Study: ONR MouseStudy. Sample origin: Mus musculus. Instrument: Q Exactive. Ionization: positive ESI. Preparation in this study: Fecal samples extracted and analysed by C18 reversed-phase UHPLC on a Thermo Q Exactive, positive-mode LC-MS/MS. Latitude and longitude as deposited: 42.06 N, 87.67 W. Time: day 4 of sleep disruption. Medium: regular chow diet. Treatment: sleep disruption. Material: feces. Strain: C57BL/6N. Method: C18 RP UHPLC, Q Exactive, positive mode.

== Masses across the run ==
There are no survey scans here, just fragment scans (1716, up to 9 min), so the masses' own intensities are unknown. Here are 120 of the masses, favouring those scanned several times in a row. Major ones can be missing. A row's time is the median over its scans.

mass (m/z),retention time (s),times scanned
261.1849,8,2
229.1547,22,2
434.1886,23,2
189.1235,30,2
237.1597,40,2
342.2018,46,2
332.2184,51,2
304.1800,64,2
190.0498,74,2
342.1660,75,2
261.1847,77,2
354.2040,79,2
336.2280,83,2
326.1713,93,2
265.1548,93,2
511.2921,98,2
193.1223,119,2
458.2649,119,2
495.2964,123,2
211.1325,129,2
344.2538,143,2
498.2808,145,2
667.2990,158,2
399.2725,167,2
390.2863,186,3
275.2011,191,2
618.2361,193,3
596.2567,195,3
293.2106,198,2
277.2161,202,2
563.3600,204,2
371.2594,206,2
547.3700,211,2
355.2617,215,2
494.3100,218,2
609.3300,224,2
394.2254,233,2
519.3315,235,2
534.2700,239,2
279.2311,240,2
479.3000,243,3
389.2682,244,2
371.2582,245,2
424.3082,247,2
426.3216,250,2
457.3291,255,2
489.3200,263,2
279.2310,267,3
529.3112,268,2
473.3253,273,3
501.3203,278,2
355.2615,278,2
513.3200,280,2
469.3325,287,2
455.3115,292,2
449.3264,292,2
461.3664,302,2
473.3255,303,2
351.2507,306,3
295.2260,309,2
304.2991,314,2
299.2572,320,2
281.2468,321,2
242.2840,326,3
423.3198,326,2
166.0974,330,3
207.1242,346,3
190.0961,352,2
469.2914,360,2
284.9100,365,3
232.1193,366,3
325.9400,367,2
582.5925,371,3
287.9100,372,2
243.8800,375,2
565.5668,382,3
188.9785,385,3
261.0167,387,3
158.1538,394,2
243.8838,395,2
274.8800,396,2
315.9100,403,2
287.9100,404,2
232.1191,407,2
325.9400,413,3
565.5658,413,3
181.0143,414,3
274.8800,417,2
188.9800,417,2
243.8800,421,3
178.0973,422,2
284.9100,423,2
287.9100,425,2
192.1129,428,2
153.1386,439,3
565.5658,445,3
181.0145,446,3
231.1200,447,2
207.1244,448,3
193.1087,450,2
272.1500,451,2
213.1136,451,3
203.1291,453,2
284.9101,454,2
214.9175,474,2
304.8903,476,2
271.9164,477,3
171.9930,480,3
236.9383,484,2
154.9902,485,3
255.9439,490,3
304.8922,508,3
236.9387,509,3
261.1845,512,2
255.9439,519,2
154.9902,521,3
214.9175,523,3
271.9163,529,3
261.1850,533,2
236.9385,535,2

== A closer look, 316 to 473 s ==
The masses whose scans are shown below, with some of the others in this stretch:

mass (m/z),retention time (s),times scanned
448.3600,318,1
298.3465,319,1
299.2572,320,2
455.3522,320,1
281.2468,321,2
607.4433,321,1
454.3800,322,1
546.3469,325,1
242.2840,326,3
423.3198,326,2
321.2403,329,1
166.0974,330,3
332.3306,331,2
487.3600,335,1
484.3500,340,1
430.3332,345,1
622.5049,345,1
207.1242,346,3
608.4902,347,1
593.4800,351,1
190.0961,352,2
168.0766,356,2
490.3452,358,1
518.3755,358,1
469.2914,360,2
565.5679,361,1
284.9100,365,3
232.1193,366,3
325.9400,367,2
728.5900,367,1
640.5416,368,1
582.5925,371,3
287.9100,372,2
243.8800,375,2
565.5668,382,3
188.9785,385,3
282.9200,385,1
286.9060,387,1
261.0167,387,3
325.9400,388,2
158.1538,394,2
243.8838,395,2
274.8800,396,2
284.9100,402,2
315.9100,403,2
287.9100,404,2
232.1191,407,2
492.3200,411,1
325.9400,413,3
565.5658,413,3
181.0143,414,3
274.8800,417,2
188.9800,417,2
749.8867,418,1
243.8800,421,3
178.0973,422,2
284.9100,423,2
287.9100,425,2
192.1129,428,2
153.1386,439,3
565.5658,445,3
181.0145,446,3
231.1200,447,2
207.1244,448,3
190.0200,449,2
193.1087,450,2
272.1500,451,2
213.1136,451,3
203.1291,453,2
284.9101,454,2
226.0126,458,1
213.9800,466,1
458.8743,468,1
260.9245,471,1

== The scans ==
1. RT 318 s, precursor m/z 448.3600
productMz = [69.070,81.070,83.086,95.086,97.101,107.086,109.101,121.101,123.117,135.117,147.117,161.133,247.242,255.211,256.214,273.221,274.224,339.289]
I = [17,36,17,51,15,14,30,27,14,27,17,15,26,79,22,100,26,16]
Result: Ion formula probably C24H50NO6+. A better scan would help confirm this.
Chance of each structure for C24H46O6 [M+NH4]+: Diglyceryl monooleate, CCCCCCCCC=CCCCCCCCC(=O)OCC(O)COCC(O)CO (18%); [2-(2,3-dihydroxypropoxy)-3-hydroxypropyl] octadec-9-enoate, CCCCCCCCC=CCCCCCCCC(=O)OCC(CO)OCC(O)CO (5%); CCCCCCCCC=CCCCCCCCC(=O)OC(CO)COCC(O)CO (4%); none of these (73%)

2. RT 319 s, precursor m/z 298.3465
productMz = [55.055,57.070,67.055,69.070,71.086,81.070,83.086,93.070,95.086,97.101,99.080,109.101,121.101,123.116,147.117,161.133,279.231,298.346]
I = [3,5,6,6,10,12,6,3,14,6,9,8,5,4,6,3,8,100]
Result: Low-mass fragments fit 95.086 C7H11+, 83.086 C6H11+, 81.070 C6H9+, 71.086 C5H11+, 67.055 C5H7+. Tentative formulas, best first: C20H44N+, score 0.60. The first would be C20H43N as [M+H]+.

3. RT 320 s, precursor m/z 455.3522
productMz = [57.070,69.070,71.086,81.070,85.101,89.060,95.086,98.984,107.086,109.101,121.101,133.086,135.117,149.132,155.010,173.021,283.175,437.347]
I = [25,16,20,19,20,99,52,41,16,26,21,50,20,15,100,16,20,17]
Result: The ion is C30H47O3+.

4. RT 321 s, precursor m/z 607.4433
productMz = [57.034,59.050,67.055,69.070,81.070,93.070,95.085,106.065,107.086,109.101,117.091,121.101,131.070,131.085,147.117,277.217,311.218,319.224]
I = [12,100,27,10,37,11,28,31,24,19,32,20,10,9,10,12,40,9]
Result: Low-mass fragments fit 106.065 C7H8N+, 95.085 C7H11+, 81.070 C6H9+, 67.055 C5H7+, 59.050 C3H7O+.

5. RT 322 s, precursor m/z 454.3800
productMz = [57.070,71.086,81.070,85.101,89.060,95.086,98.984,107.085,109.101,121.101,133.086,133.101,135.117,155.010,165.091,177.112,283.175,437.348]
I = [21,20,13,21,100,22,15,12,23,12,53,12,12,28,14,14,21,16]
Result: Low-mass fragments fit 109.101 C8H13+, 95.086 C7H11+, 89.060 C4H9O2+, 85.101 C6H13+, 57.070 C4H9+. Often a marker: 89.060 (polyethylene glycol unit); isomers are possible.

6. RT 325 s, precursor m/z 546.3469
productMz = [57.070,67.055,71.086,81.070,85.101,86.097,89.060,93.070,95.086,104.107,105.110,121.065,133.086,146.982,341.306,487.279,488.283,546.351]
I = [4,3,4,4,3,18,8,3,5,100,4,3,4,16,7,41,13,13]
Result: Low-mass fragments fit 104.107 C5H14NO+, 89.060 C4H9O2+, 86.097 C5H12N+. Often a marker: 104.107 (choline), 86.097 (leucine or isoleucine immonium); isomers are possible.

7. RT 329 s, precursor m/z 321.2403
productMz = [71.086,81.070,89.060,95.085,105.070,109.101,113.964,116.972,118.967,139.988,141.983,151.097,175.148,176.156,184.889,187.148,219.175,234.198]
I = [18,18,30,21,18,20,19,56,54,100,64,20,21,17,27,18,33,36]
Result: Low-mass fragments fit 109.101 C8H13+, 105.070 C8H9+, 95.085 C7H11+, 89.060 C4H9O2+, 71.086 C5H11+. Often a marker: 89.060 (polyethylene glycol unit); isomers are possible.

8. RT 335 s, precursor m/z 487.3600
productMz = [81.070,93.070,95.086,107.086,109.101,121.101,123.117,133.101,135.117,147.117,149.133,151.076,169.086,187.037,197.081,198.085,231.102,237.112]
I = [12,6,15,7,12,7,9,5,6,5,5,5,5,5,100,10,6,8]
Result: Ion formula probably C25H52NaO7+. This ion alone may not settle the call.

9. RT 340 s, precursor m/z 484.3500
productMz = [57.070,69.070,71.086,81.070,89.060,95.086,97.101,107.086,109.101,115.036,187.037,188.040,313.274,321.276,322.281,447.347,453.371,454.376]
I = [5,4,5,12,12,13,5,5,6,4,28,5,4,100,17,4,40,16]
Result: Low-mass fragments fit 109.101 C8H13+, 95.086 C7H11+, 89.060 C4H9O2+, 81.070 C6H9+, 71.086 C5H11+.

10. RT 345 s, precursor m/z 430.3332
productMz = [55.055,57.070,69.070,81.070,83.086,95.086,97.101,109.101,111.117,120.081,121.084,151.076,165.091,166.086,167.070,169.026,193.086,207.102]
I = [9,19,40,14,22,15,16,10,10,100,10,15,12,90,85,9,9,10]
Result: A weak lead: FA 18:1 amide of phenylalanine, C27H43NO3, [M+H]+.

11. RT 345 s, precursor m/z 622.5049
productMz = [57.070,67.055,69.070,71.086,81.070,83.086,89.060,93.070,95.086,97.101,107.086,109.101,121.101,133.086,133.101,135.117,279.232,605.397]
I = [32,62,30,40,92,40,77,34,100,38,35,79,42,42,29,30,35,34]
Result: Ion formula probably C37H68NO6+.
Chance of each structure for C37H64O6 [M+NH4]+: CCCCCC1OC1CC=CCCCCCCCC(=O)OCOC(=O)CCCCCCCC=CCC1OC1CCCCC (10%); CCCCCCCCCCC(O)C1CCC(C2CCC(C3CCC(CCCCCCCCCC4=CC(C)OC4=O)O3)O2)O1 (4%); Chamuvarinin, CCCCCCC1CCCC(C2CCC(C3CCC(C(O)CCCCCCCCCCCCC4=CC(C)OC4=O)O3)O2)O1 (4%); CCCCCCCCCCC(O)C1CCC(C2CCC(C(O)CCCCCCCCCC=CCC3=CC(C)OC3=O)O2)O1 (4%); CCCCCCCCCCCCC(O)C1CCC(C2CCC(CC=CCCCCCCC(O)CC3=CC(C)OC3=O)O2)O1 (3%); none of these (75%)

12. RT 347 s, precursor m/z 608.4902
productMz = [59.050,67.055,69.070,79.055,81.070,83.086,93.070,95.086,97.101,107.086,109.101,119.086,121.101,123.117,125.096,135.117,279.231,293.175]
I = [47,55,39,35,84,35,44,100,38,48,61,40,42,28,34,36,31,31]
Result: Ion formula probably C36H66NO6+. This ion alone may not settle the call.

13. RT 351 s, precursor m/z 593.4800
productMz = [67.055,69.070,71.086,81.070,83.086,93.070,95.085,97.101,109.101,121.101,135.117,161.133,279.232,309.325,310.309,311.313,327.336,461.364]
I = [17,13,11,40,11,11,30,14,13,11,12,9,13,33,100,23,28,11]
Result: Ion formula probably C36H65O6+.

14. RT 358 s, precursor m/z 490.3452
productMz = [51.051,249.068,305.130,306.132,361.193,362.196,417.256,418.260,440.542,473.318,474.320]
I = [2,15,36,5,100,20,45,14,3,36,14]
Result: Losses from the precursor: NH3 to 473.318. Ion formula probably C29H49NO3P+. A better scan would help confirm this.
Chance of each structure for C29H45O3P [M+NH4]+: bis(2,4-ditert-butylphenyl) methyl phosphite, COP(Oc1ccc(C(C)(C)C)cc1C(C)(C)C)Oc1ccc(C(C)(C)C)cc1C(C)(C)C (29%); CC(C)(C)c1ccc(OP(C)(=O)Oc2ccc(C(C)(C)C)cc2C(C)(C)C)c(C(C)(C)C)c1 (8%); none of these (63%)

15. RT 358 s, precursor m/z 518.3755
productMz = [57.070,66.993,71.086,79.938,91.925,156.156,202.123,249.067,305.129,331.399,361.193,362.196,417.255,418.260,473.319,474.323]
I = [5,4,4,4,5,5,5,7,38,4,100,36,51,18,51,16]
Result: Losses from the precursor: C2H7N to 473.319. Tentative formulas, best first: C31H53NO3P+, score 0.13.

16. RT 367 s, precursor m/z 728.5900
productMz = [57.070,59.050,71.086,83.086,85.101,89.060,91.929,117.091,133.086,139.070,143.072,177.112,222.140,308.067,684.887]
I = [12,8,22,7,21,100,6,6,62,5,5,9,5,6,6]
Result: Tentatively CCCCCCCCCCCCCCCCCCOCCOCCOCCOCCOCCOCCOCCOCCOCCOCCO or a related isomer (C38H78O11, [M+NH4]+). Class: Organooxygen compounds.

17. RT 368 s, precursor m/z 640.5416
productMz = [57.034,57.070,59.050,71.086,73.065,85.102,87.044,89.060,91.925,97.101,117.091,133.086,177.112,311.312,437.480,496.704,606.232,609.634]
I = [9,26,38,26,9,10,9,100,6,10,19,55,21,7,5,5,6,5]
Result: Tentatively CCCCCCCCCCCCCCCCCCOCCOCCOCCOCCOCCOCCOCCOCCO or a related isomer (C34H70O9, [M+NH4]+).

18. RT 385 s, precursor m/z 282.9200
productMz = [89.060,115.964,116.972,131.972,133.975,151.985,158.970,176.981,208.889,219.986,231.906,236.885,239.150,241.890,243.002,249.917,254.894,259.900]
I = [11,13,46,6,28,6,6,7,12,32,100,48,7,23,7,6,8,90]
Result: Reads as inorganic or metal-containing ion.

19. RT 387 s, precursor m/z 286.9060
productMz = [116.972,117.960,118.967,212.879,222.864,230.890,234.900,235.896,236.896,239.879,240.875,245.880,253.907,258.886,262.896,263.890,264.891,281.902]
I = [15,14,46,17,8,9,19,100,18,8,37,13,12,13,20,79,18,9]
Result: Reads as inorganic or metal-containing ion.

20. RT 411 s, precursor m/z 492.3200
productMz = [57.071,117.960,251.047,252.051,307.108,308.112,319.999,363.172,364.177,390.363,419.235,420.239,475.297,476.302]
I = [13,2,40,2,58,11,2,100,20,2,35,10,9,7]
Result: Tentatively bis(2,4-ditert-butylphenyl) hydrogen phosphate, CC(C)(C)c1ccc(OP(=O)(O)Oc2ccc(C(C)(C)C)cc2C(C)(C)C)c(C(C)(C)C)c1 (C28H43O4P, [M+NH4]+).
Chance of each structure for C28H43O4P [M+NH4]+: bis(2,4-ditert-butylphenyl) hydrogen phosphate, CC(C)(C)c1ccc(OP(=O)(O)Oc2ccc(C(C)(C)C)cc2C(C)(C)C)c(C(C)(C)C)c1 (64%); bis(2,6-ditert-butylphenyl) hydrogen phosphate, CC(C)(C)c1cccc(C(C)(C)C)c1OP(=O)(O)Oc1c(C(C)(C)C)cccc1C(C)(C)C (4%); bis(3,5-ditert-butylphenyl) hydrogen phosphate, CC(C)(C)c1cc(OP(=O)(O)Oc2cc(C(C)(C)C)cc(C(C)(C)C)c2)cc(C(C)(C)C)c1 (3%); none of these (29%)

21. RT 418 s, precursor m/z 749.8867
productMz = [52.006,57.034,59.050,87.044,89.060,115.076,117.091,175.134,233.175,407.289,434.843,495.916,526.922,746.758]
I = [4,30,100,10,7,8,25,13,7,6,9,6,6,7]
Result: Low-mass fragments fit 89.060 C4H9O2+, 87.044 C4H7O2+, 59.050 C3H7O+, 57.034 C3H5O+.

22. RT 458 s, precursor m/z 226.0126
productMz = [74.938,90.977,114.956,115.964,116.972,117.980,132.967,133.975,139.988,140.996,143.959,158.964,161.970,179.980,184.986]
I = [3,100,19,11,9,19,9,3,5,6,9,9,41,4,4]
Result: Reads as inorganic or metal-containing ion.

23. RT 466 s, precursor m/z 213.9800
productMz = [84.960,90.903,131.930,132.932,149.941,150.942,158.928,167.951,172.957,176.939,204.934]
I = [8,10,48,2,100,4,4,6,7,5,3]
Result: Reads as inorganic or metal-containing ion.

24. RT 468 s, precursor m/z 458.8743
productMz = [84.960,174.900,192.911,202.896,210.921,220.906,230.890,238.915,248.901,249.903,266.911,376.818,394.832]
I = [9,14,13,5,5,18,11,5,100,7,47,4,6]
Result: Reads as inorganic or metal-containing ion.

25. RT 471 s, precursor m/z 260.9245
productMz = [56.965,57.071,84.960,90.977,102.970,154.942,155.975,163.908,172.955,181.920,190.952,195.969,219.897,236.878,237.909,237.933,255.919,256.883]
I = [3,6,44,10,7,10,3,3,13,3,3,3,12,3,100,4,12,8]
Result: Reads as inorganic or metal-containing ion.

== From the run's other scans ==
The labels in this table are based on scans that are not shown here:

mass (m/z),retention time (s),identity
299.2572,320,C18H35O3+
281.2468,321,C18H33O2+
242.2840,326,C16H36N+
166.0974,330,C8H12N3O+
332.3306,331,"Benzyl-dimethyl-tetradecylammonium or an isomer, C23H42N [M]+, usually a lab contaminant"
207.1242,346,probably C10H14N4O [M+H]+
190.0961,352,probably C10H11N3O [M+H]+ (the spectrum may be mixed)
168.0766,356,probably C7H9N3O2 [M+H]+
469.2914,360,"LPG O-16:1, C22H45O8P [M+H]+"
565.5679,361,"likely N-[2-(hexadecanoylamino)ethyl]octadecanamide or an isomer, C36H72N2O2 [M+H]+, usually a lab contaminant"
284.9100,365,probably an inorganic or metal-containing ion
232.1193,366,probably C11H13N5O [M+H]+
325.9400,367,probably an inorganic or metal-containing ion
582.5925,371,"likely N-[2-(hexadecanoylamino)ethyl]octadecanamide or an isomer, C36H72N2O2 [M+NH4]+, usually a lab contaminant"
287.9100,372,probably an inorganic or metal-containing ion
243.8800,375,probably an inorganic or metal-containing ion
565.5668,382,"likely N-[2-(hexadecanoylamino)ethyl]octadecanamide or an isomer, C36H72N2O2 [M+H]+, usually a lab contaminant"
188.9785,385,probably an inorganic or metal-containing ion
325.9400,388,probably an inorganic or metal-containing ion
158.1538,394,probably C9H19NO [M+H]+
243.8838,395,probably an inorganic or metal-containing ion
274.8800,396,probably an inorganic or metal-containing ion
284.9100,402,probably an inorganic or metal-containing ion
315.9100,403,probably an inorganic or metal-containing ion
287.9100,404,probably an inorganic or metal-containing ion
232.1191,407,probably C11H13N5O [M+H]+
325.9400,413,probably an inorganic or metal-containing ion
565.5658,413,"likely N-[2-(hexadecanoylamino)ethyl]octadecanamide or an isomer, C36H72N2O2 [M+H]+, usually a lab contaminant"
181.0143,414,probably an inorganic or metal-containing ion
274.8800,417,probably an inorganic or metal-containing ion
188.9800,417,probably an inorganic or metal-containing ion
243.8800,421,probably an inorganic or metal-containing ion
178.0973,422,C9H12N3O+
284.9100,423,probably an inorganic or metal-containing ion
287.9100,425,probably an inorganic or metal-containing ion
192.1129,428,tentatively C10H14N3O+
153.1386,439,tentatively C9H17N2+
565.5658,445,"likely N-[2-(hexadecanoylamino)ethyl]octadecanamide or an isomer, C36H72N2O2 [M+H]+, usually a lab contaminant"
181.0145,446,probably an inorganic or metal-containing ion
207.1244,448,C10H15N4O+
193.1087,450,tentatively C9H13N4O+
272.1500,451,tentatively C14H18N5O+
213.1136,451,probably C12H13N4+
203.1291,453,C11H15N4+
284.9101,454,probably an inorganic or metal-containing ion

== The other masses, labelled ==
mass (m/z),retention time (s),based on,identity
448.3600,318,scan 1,tentatively C24H50NO6+
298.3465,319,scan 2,no label
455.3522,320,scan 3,C30H47O3+
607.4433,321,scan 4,no label
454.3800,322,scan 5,no label
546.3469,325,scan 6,no label
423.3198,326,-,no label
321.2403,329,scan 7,no label
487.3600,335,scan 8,tentatively C25H52NaO7+
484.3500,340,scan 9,no label
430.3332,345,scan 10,"tentatively FA 18:1 amide of phenylalanine, C27H43NO3 [M+H]+"
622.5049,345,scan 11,tentatively C37H68NO6+
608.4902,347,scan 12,tentatively C36H66NO6+
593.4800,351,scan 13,tentatively C36H65O6+
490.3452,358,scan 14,tentatively C29H49NO3P+
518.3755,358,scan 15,no label
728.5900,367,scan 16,"tentatively CCCCCCCCCCCCCCCCCCOCCOCCOCCOCCOCCOCCOCCOCCOCCOCCO or an isomer, C38H78O11 [M+NH4]+, usually a lab contaminant"
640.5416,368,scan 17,"tentatively CCCCCCCCCCCCCCCCCCOCCOCCOCCOCCOCCOCCOCCOCCO or an isomer, C34H70O9 [M+NH4]+, usually a lab contaminant"
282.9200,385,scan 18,probably an inorganic or metal-containing ion
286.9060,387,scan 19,probably an inorganic or metal-containing ion
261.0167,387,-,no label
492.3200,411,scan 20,"tentatively bis(2,4-ditert-butylphenyl) hydrogen phosphate, C28H43O4P [M+NH4]+, usually a lab contaminant"
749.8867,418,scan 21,no label
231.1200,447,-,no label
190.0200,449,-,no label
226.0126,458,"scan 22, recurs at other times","probably an inorganic or metal-containing ion (perhaps background, or a peak's tail)"
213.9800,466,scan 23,probably an inorganic or metal-containing ion
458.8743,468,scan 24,probably an inorganic or metal-containing ion
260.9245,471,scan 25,probably an inorganic or metal-containing ion